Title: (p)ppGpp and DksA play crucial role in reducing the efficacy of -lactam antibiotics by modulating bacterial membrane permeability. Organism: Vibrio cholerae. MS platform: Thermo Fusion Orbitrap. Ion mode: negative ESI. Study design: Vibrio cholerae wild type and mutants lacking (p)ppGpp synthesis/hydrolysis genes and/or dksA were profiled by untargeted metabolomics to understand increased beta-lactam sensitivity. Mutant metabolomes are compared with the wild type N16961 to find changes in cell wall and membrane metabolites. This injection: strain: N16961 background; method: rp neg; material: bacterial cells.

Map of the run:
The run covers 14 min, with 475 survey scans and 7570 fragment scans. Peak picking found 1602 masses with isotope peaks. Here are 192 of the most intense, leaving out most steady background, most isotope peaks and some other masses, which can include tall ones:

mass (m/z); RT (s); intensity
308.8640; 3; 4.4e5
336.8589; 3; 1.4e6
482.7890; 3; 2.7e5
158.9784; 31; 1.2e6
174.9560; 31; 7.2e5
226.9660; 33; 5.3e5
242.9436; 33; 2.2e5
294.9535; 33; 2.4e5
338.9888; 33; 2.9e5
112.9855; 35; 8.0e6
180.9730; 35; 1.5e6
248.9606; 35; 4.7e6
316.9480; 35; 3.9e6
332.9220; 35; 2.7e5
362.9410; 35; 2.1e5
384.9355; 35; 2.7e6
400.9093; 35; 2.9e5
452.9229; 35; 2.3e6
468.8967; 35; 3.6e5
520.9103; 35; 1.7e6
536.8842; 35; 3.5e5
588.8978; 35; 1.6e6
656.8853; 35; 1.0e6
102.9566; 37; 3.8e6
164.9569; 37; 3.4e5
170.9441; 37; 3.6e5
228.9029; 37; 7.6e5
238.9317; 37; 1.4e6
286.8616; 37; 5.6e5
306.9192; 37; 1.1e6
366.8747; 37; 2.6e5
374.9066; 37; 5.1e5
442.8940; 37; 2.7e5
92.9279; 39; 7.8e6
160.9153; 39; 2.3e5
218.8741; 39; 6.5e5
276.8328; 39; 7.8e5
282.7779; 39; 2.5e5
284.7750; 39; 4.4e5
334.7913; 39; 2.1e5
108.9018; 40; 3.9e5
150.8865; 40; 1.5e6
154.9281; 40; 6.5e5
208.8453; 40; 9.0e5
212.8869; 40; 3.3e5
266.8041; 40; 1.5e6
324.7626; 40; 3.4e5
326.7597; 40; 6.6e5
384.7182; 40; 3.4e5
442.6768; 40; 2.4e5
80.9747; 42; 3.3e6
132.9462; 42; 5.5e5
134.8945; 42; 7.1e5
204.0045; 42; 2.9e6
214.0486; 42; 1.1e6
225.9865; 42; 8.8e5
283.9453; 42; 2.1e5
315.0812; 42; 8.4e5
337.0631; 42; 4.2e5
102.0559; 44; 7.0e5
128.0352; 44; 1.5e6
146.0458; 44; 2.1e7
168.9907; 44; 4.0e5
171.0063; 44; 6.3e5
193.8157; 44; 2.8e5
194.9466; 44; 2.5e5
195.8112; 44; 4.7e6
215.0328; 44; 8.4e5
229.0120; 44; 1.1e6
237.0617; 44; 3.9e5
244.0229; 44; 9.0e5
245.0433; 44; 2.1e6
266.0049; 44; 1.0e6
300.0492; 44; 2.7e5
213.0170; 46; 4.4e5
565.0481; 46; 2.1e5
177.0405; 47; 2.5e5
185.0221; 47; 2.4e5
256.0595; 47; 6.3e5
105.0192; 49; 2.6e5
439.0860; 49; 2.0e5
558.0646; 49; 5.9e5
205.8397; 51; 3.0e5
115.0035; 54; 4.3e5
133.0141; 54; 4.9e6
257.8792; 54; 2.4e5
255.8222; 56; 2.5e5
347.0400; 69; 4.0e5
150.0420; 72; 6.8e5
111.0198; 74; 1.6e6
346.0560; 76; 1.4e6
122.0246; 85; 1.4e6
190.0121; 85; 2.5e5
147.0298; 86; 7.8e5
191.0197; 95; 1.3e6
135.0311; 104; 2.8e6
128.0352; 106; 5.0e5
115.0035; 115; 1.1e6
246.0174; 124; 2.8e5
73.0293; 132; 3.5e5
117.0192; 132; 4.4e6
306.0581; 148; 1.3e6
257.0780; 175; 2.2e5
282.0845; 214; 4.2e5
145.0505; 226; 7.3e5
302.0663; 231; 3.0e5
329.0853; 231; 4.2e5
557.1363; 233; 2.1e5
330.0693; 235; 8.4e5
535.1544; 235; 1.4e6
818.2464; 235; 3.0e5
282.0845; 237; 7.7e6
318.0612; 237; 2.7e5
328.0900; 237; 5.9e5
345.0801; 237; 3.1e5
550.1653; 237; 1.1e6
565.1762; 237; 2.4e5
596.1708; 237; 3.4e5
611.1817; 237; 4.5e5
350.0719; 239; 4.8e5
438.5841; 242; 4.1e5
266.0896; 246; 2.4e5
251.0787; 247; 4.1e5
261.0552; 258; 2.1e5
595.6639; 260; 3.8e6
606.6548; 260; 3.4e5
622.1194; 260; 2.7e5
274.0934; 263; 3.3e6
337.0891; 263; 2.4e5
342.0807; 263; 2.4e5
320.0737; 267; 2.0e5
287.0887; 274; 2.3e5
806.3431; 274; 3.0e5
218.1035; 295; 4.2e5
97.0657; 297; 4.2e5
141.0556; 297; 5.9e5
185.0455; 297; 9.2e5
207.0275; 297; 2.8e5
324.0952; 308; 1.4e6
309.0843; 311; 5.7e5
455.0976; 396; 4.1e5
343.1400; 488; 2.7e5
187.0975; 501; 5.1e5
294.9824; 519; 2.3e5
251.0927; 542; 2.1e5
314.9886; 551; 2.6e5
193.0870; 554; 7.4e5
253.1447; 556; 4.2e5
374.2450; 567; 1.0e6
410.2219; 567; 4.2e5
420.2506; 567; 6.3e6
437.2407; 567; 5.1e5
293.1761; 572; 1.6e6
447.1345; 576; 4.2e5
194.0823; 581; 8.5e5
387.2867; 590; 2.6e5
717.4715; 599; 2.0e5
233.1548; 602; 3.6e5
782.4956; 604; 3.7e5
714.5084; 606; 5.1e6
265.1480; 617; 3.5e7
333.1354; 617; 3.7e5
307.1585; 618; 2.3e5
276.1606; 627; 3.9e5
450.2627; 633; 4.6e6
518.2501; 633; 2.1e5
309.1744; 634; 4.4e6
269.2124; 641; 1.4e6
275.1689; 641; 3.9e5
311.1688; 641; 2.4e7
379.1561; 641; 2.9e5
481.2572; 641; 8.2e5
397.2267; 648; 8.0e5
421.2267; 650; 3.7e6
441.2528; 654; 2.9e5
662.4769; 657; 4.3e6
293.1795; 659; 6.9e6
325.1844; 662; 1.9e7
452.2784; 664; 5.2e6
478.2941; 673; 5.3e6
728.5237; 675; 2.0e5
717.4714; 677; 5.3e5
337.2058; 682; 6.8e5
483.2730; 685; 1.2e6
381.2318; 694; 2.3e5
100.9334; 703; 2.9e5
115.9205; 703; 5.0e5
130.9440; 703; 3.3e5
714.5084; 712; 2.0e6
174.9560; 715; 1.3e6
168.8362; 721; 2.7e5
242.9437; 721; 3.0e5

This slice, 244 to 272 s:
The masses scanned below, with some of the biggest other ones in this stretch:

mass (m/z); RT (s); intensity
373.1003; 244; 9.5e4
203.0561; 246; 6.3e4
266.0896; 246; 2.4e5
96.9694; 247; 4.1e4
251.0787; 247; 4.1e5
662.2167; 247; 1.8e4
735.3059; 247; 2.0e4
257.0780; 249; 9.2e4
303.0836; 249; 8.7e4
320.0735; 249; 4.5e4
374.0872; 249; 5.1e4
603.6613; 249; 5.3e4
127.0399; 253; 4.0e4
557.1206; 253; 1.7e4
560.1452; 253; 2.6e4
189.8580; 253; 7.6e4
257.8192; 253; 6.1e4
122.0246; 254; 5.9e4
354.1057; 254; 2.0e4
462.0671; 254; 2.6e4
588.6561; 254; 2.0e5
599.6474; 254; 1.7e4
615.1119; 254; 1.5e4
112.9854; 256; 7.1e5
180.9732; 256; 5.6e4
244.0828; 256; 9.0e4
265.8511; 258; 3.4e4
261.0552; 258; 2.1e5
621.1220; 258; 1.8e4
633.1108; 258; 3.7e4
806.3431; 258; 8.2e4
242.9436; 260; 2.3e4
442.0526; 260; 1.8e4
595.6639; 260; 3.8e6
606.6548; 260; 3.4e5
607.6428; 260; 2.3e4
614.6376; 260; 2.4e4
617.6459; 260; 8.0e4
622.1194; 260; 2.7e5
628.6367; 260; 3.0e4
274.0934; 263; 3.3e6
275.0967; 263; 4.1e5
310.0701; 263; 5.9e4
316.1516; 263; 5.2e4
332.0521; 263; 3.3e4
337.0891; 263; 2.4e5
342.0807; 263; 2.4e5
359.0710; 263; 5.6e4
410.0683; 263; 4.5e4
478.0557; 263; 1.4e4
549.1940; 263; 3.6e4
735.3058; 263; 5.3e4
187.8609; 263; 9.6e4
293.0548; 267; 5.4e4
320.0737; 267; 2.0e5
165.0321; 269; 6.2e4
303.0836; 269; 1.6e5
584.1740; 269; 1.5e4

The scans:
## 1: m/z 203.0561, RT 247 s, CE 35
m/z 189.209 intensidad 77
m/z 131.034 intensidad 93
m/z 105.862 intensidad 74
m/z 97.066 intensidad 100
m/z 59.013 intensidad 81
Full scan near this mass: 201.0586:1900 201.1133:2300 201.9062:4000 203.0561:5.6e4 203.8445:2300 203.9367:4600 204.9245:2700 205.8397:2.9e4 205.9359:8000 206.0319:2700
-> C8H11O6-; most likely C8H12O6 as [M-H]-. No structure assigned.
Peaks: 131.034 C5H7O4-; 97.066 C6H9O-; 59.013 C2H3O2-

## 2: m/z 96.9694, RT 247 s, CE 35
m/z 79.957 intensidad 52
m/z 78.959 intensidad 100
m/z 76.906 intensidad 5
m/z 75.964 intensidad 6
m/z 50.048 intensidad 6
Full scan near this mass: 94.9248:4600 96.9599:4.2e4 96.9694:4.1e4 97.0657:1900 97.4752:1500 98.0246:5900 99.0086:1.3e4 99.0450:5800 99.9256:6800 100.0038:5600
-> Likely inorganic or metal-containing ion. The spectrum may be mixed.

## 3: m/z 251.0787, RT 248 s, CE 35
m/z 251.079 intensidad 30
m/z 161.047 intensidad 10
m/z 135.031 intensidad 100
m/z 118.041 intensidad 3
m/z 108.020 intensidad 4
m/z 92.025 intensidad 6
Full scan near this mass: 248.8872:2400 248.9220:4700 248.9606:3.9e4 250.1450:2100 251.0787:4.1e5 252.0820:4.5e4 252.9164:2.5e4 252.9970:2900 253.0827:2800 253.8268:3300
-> [M-H]-, C10H12N4O4, O=c1[nH]cnc2c1ncn2C1CC(O)C(CO)O1, Deoxyinosine [level 2] Regioisomers cannot be ruled out by MS2.
Peaks: 251.079 precursor; 161.047 C7H5N4O-; 135.031 C5H3N4O-; 118.041 C6H4N3-; 108.020 C4H2N3O-; 92.025 C4H2N3-

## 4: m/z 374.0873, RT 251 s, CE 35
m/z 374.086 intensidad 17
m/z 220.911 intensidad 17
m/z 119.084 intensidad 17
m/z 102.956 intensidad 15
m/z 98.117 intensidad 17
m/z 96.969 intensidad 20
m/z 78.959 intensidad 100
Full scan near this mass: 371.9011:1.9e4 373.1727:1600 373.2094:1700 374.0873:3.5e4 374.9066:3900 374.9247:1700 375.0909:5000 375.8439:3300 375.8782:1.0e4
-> Ion formula probably C12H17N5O7P-.
Peaks: 374.086 precursor; 96.969 H2O4P-; 78.959 O3P-

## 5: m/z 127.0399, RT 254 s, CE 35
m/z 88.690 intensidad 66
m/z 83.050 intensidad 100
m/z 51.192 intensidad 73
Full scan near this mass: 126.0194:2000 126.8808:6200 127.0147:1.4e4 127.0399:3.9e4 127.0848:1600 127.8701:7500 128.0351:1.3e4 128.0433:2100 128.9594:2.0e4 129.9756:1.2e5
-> Ion formula probably C6H7O3-. This scan alone may not settle the call. Some main peaks are unassigned, so the spectrum may be mixed.

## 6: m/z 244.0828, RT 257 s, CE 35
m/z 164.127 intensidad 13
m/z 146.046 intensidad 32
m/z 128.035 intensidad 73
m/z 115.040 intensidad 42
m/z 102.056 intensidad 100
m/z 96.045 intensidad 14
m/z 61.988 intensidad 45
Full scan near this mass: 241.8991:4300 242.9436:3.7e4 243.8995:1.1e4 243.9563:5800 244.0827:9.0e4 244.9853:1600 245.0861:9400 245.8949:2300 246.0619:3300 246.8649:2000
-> Ion formula C10H14NO6-; adduct and structure open.
Peaks: 146.046 C5H8NO4-; 128.035 C5H6NO3-; 115.040 C5H7O3-; 102.056 C4H8NO2-; 96.045 C5H6NO-

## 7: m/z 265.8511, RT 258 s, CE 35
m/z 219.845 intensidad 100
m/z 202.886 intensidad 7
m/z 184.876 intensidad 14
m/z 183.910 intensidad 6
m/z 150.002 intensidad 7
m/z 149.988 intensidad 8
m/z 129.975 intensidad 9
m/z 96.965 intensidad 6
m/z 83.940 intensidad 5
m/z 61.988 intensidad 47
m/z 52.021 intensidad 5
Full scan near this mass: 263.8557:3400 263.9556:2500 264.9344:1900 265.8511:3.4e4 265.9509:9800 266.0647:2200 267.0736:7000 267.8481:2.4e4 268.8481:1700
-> Likely inorganic or metal-containing ion.

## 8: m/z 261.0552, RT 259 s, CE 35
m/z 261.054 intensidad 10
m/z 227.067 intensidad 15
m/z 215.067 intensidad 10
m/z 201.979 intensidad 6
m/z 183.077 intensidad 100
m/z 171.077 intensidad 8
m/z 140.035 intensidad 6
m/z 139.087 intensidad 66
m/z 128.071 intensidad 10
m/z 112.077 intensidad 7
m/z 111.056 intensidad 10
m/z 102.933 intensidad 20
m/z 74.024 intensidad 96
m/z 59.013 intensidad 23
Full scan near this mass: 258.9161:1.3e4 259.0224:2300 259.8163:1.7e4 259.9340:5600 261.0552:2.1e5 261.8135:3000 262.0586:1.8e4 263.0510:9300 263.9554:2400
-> C9H13N2O5S-; most likely C9H14N2O5S as [M-H]-. No structure assigned.
Chance of each structure for C9H14N2O5S [M-H]-: O=C(O)CNC(=O)C1CCSCC(C(=O)O)N1 (in silico): 0.14; 2-(1,3-thiazolidine-4-carbonylamino)pentanedioic acid, O=C(O)CCC(NC(=O)C1CSCN1)C(=O)O: 0.03; something else: 0.83
Peaks: 261.054 precursor; 227.067 C9H11N2O5-; 215.067 C8H11N2O5-; 183.077 C8H11N2O3-; 171.077 C7H11N2O3-; 140.035 C6H6NO3-; 139.087 C7H11N2O-; 128.071 C6H10NO2-; 112.077 C6H10NO-; 111.056 C5H7N2O-; 74.024 C2H4NO2-; 59.013 C2H3O2-

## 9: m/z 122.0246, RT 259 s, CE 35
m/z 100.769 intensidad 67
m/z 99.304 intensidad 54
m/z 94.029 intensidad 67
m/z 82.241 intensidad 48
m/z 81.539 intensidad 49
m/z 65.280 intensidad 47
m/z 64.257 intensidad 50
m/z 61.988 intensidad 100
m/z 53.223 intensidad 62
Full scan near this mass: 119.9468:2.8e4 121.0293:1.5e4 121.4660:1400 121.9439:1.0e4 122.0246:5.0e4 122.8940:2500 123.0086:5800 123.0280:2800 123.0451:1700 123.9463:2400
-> Ion formula probably C6H4NO2-. Some main peaks are unassigned, so the spectrum may be mixed.

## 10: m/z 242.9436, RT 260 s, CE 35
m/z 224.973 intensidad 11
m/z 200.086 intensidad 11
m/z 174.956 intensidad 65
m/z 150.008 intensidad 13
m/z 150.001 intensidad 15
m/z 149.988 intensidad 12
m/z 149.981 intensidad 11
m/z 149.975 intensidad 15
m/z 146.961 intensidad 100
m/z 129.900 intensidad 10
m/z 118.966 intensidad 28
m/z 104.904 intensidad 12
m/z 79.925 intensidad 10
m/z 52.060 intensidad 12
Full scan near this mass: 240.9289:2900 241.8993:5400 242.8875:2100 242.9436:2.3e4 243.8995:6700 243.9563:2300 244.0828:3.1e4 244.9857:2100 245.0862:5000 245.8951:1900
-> Likely inorganic or metal-containing ion.

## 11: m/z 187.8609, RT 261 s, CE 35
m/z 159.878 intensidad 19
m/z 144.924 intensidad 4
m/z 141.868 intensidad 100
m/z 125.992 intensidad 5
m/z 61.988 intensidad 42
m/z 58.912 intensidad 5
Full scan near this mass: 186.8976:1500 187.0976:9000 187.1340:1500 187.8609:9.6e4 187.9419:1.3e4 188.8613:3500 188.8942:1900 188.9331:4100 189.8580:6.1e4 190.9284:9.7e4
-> Likely inorganic or metal-containing ion. This scan alone may not settle the call.

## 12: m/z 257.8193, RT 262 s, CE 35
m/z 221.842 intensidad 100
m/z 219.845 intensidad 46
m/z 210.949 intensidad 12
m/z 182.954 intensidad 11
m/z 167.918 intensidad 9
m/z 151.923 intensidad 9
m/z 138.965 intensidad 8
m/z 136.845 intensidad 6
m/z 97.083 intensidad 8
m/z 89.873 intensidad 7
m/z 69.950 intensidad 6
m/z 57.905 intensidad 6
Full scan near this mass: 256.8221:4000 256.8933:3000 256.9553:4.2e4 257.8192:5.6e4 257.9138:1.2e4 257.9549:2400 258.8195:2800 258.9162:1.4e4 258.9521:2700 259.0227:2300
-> Likely inorganic or metal-containing ion.

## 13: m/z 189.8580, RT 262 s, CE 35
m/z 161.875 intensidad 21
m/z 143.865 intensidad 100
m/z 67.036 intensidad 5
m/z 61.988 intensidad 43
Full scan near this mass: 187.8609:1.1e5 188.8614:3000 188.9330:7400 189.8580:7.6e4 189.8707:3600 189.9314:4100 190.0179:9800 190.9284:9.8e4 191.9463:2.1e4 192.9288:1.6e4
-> Likely inorganic or metal-containing ion. This scan alone may not settle the call.

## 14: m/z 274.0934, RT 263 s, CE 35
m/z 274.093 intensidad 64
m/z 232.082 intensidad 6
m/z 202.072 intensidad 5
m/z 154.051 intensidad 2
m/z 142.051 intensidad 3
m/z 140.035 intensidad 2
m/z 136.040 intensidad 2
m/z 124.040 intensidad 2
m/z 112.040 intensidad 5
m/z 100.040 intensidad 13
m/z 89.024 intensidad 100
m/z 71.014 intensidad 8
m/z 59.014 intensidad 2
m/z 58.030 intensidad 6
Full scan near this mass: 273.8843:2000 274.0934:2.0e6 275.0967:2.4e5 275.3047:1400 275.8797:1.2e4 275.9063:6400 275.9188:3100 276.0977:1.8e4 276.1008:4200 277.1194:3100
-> Ion formula C11H16NO7-; adduct and structure open.
Peaks: 274.093 precursor; 232.082 C9H14NO6-; 202.072 C8H12NO5-; 112.040 C5H6NO2-; 100.040 C4H6NO2-; 89.024 C3H5O3-; 71.014 C3H3O2-; 58.030 C2H4NO-

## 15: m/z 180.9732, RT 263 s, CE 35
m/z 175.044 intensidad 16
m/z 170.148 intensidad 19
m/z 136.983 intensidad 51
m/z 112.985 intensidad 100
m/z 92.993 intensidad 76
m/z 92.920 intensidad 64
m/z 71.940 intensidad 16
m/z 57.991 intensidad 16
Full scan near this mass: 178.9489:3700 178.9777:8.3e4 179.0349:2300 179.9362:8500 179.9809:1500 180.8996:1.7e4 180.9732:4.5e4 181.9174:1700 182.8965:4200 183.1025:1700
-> Likely inorganic or metal-containing ion.

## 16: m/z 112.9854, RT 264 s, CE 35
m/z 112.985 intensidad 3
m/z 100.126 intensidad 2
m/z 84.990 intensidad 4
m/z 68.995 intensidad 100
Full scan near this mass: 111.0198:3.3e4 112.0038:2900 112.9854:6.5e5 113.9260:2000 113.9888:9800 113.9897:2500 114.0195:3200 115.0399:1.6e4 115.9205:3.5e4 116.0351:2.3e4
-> Likely Trifluoroacetic acid, O=C(O)C(F)(F)F (C2HF3O2, [M-H]-). This scan alone may not settle the call.
Chance of each structure for C2HF3O2 [M-H]-: Trifluoroacetic acid, O=C(O)C(F)(F)F: 0.76; something else: 0.24
Peaks: 112.985 precursor; 84.990 CF3O-; 68.995 CF3-

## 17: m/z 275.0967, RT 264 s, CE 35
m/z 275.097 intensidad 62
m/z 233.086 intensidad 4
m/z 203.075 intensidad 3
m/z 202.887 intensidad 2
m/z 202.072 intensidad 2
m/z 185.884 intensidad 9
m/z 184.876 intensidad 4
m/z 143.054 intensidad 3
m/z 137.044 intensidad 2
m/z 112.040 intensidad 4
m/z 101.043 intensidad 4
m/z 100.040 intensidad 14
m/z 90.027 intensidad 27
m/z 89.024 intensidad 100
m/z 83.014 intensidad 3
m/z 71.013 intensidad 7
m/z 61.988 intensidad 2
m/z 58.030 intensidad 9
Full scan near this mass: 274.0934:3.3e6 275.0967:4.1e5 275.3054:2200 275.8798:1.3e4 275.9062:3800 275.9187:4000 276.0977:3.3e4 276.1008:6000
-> C11H16NO7-; most likely C11H17NO7 as [M-H]-. No structure assigned. The selected precursor is its M+1 isotope peak.

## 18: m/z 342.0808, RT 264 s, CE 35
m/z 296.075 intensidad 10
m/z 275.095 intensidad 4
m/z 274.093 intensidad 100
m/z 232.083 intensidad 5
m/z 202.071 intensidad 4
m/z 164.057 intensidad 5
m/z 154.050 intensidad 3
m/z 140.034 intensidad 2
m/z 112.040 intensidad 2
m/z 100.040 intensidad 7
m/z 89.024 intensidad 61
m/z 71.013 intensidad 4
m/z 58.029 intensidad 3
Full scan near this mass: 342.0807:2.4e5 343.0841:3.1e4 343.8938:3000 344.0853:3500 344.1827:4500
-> Comes out with scan 14, and the two masses fit one molecule, C11H17NO7, as [M-H]- there and [M-H+HCOONa]- here. So this ion is probably C12H17NNaO9-.
Peaks: 296.075 C11H15NNaO7-; 274.093 C11H16NO7-; 232.083 C9H14NO6-; 164.057 C5H10NO5-; 100.040 C4H6NO2-; 89.024 C3H5O3-; 71.013 C3H3O2-

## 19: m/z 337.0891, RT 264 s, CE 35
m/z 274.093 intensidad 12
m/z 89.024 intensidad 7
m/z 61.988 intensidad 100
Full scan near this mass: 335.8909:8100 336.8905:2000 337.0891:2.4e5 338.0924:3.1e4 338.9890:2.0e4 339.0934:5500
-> Elutes with scan 14, and together they fit one molecule, C11H17NO7, as [M-H]- there and [M+NO3]- here. The ion is then C11H17N2O10-.
Peaks: 89.024 C3H5O3-

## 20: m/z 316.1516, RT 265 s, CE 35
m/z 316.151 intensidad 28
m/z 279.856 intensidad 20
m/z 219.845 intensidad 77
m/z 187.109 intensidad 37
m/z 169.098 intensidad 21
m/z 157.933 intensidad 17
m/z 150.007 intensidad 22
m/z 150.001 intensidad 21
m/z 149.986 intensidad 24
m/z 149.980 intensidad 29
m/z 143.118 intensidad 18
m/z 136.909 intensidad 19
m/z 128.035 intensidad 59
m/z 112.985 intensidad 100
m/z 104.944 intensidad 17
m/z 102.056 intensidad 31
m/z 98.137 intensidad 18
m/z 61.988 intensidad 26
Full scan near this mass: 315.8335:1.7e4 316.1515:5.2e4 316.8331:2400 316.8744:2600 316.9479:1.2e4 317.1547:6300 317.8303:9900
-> Ion formula probably C13H22N3O6-. The call may need more than this one scan. Some main peaks are unassigned, so the spectrum may be mixed.

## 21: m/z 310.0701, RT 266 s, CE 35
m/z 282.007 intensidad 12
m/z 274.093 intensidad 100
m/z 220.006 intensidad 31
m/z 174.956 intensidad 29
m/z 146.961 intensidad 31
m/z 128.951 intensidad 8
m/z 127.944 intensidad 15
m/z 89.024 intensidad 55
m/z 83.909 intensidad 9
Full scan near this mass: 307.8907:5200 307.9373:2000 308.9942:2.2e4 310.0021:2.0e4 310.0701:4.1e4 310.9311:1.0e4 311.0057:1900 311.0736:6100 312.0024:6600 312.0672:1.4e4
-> Elutes with scan 14, and together they fit one molecule, C11H17NO7, as [M-H]- there and [M+Cl]- here. The ion is then C11H17ClNO7-.
Chance of each structure for C11H17NO7 [M+Cl]-: CC(O)=NC1C2OCC(O2)C(O)C1OC(C)C(=O)O: 0.45; something else: 0.55
Peaks: 274.093 C11H16NO7-; 89.024 C3H5O3-

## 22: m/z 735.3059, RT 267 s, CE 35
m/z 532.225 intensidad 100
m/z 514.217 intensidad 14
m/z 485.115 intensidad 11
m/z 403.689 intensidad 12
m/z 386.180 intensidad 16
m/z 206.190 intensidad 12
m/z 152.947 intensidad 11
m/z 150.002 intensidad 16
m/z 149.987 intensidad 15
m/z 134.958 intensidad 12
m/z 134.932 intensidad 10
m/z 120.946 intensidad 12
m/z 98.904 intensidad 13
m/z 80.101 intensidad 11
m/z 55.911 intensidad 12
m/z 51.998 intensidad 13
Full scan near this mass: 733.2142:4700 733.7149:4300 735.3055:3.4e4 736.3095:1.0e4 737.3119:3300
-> Losses from the precursor: C8H13NO5 to 532.225. Candidate ion formulas, none certain: C40H52N2O5PS2-, score 0.14. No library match.

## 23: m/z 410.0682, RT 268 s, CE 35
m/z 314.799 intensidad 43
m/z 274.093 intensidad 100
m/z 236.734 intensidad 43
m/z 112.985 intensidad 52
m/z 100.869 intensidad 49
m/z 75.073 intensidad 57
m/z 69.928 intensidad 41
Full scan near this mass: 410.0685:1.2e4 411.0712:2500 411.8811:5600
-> Likely inorganic or metal-containing ion.

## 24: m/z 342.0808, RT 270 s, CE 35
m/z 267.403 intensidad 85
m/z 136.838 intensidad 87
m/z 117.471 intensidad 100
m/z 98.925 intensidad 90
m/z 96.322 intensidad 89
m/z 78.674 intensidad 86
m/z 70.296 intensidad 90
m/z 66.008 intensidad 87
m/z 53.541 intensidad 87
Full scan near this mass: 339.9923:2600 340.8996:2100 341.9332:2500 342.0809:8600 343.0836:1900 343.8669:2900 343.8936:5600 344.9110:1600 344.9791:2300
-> Elutes with scan 14, and together they fit one molecule, C11H17NO7, as [M-H]- there and [M-H+HCOONa]- here. So this ion is probably C12H17NNaO9-.

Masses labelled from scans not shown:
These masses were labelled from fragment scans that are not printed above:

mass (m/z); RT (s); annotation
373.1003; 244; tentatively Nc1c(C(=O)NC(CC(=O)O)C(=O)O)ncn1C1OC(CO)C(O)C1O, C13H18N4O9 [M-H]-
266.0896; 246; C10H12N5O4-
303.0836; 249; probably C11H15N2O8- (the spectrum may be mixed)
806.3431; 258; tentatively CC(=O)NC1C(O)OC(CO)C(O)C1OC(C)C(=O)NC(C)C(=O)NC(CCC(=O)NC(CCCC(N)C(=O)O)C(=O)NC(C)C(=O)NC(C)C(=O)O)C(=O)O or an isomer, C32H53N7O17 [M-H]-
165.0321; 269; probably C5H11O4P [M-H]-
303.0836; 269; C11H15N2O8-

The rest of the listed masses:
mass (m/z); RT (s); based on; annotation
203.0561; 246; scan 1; probably C8H12O6 [M-H]-
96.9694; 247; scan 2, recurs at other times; probably an inorganic or metal-containing ion (perhaps background, or a peak's tail)
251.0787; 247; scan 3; putatively Deoxyinosine, C10H12N4O4 [M-H]-
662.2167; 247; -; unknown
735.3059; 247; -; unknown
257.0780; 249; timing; probably [M-H]- of the molecule that gives 303.0836 (C10H14N2O6)
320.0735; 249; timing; probably [M+NO3]- of the molecule that gives 303.0836 (C10H14N2O6)
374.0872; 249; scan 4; tentatively C12H17N5O7P-
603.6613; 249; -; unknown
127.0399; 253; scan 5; tentatively C6H7O3- (the spectrum may be mixed)
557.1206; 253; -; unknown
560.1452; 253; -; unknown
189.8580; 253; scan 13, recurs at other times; probably an inorganic or metal-containing ion (perhaps background, or a peak's tail)
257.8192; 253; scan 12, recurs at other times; probably an inorganic or metal-containing ion (perhaps background, or a peak's tail)
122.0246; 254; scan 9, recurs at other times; tentatively C6H4NO2- (the spectrum may be mixed) (perhaps background, or a peak's tail)
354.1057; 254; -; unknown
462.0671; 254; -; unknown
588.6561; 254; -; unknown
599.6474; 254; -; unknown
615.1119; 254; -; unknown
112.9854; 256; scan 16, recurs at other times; likely Trifluoroacetic acid, C2HF3O2 [M-H]-, usually a lab contaminant (perhaps background, or a peak's tail)
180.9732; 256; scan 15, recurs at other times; probably an inorganic or metal-containing ion (perhaps background, or a peak's tail)
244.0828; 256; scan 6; C10H14NO6-
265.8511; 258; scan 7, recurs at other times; probably an inorganic or metal-containing ion (perhaps background, or a peak's tail)
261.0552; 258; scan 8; probably C9H14N2O5S [M-H]-
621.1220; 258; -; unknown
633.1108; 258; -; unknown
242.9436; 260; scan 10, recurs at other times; probably an inorganic or metal-containing ion (perhaps background, or a peak's tail)
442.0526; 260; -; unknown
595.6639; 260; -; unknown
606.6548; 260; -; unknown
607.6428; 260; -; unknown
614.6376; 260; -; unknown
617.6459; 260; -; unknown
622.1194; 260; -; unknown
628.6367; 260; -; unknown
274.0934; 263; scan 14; C11H16NO7-, which with 310.0701, 337.0891, 342.0807 and 549.1940 fits [M-H]- of C11H17NO7
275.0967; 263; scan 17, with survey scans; probably an isotope peak of 274.0934
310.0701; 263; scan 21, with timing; probably [M+Cl]- of the molecule that gives 274.0934 (C11H17NO7)
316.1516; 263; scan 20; tentatively C13H22N3O6- (the spectrum may be mixed)
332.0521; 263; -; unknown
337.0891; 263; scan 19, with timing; probably [M+NO3]- of the molecule that gives 274.0934 (C11H17NO7)
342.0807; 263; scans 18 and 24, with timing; probably [M-H+HCOONa]- of the molecule that gives 274.0934 (C11H17NO7)
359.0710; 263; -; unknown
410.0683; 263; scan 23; probably an inorganic or metal-containing ion
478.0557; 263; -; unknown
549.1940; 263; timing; probably [2M-H]- of the molecule that gives 274.0934 (C11H17NO7)
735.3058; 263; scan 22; unknown
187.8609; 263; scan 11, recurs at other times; probably an inorganic or metal-containing ion (perhaps background, or a peak's tail)
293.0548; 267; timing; probably [M+Cl]- of the molecule that gives 303.0836 (C10H14N2O6)
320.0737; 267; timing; probably [M+NO3]- of the molecule that gives 303.0836 (C10H14N2O6)
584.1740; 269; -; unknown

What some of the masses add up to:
- At 249 s, 3 masses probably come from one molecule, C10H14N2O6: 303.0836 [M+HCOO]-, 257.0780 [M-H]- and 320.0735 [M+NO3]-.
- At 263 s, 5 masses probably come from one molecule, C11H17NO7: 274.0934 [M-H]-, 310.0701 [M+Cl]-, 337.0891 [M+NO3]-, 342.0807 [M-H+HCOONa]- and 549.1940 [2M-H]-.
- At 269 s, 3 masses probably come from one molecule, C10H14N2O6: 303.0836 [M+HCOO]-, 293.0548 [M+Cl]- and 320.0737 [M+NO3]-.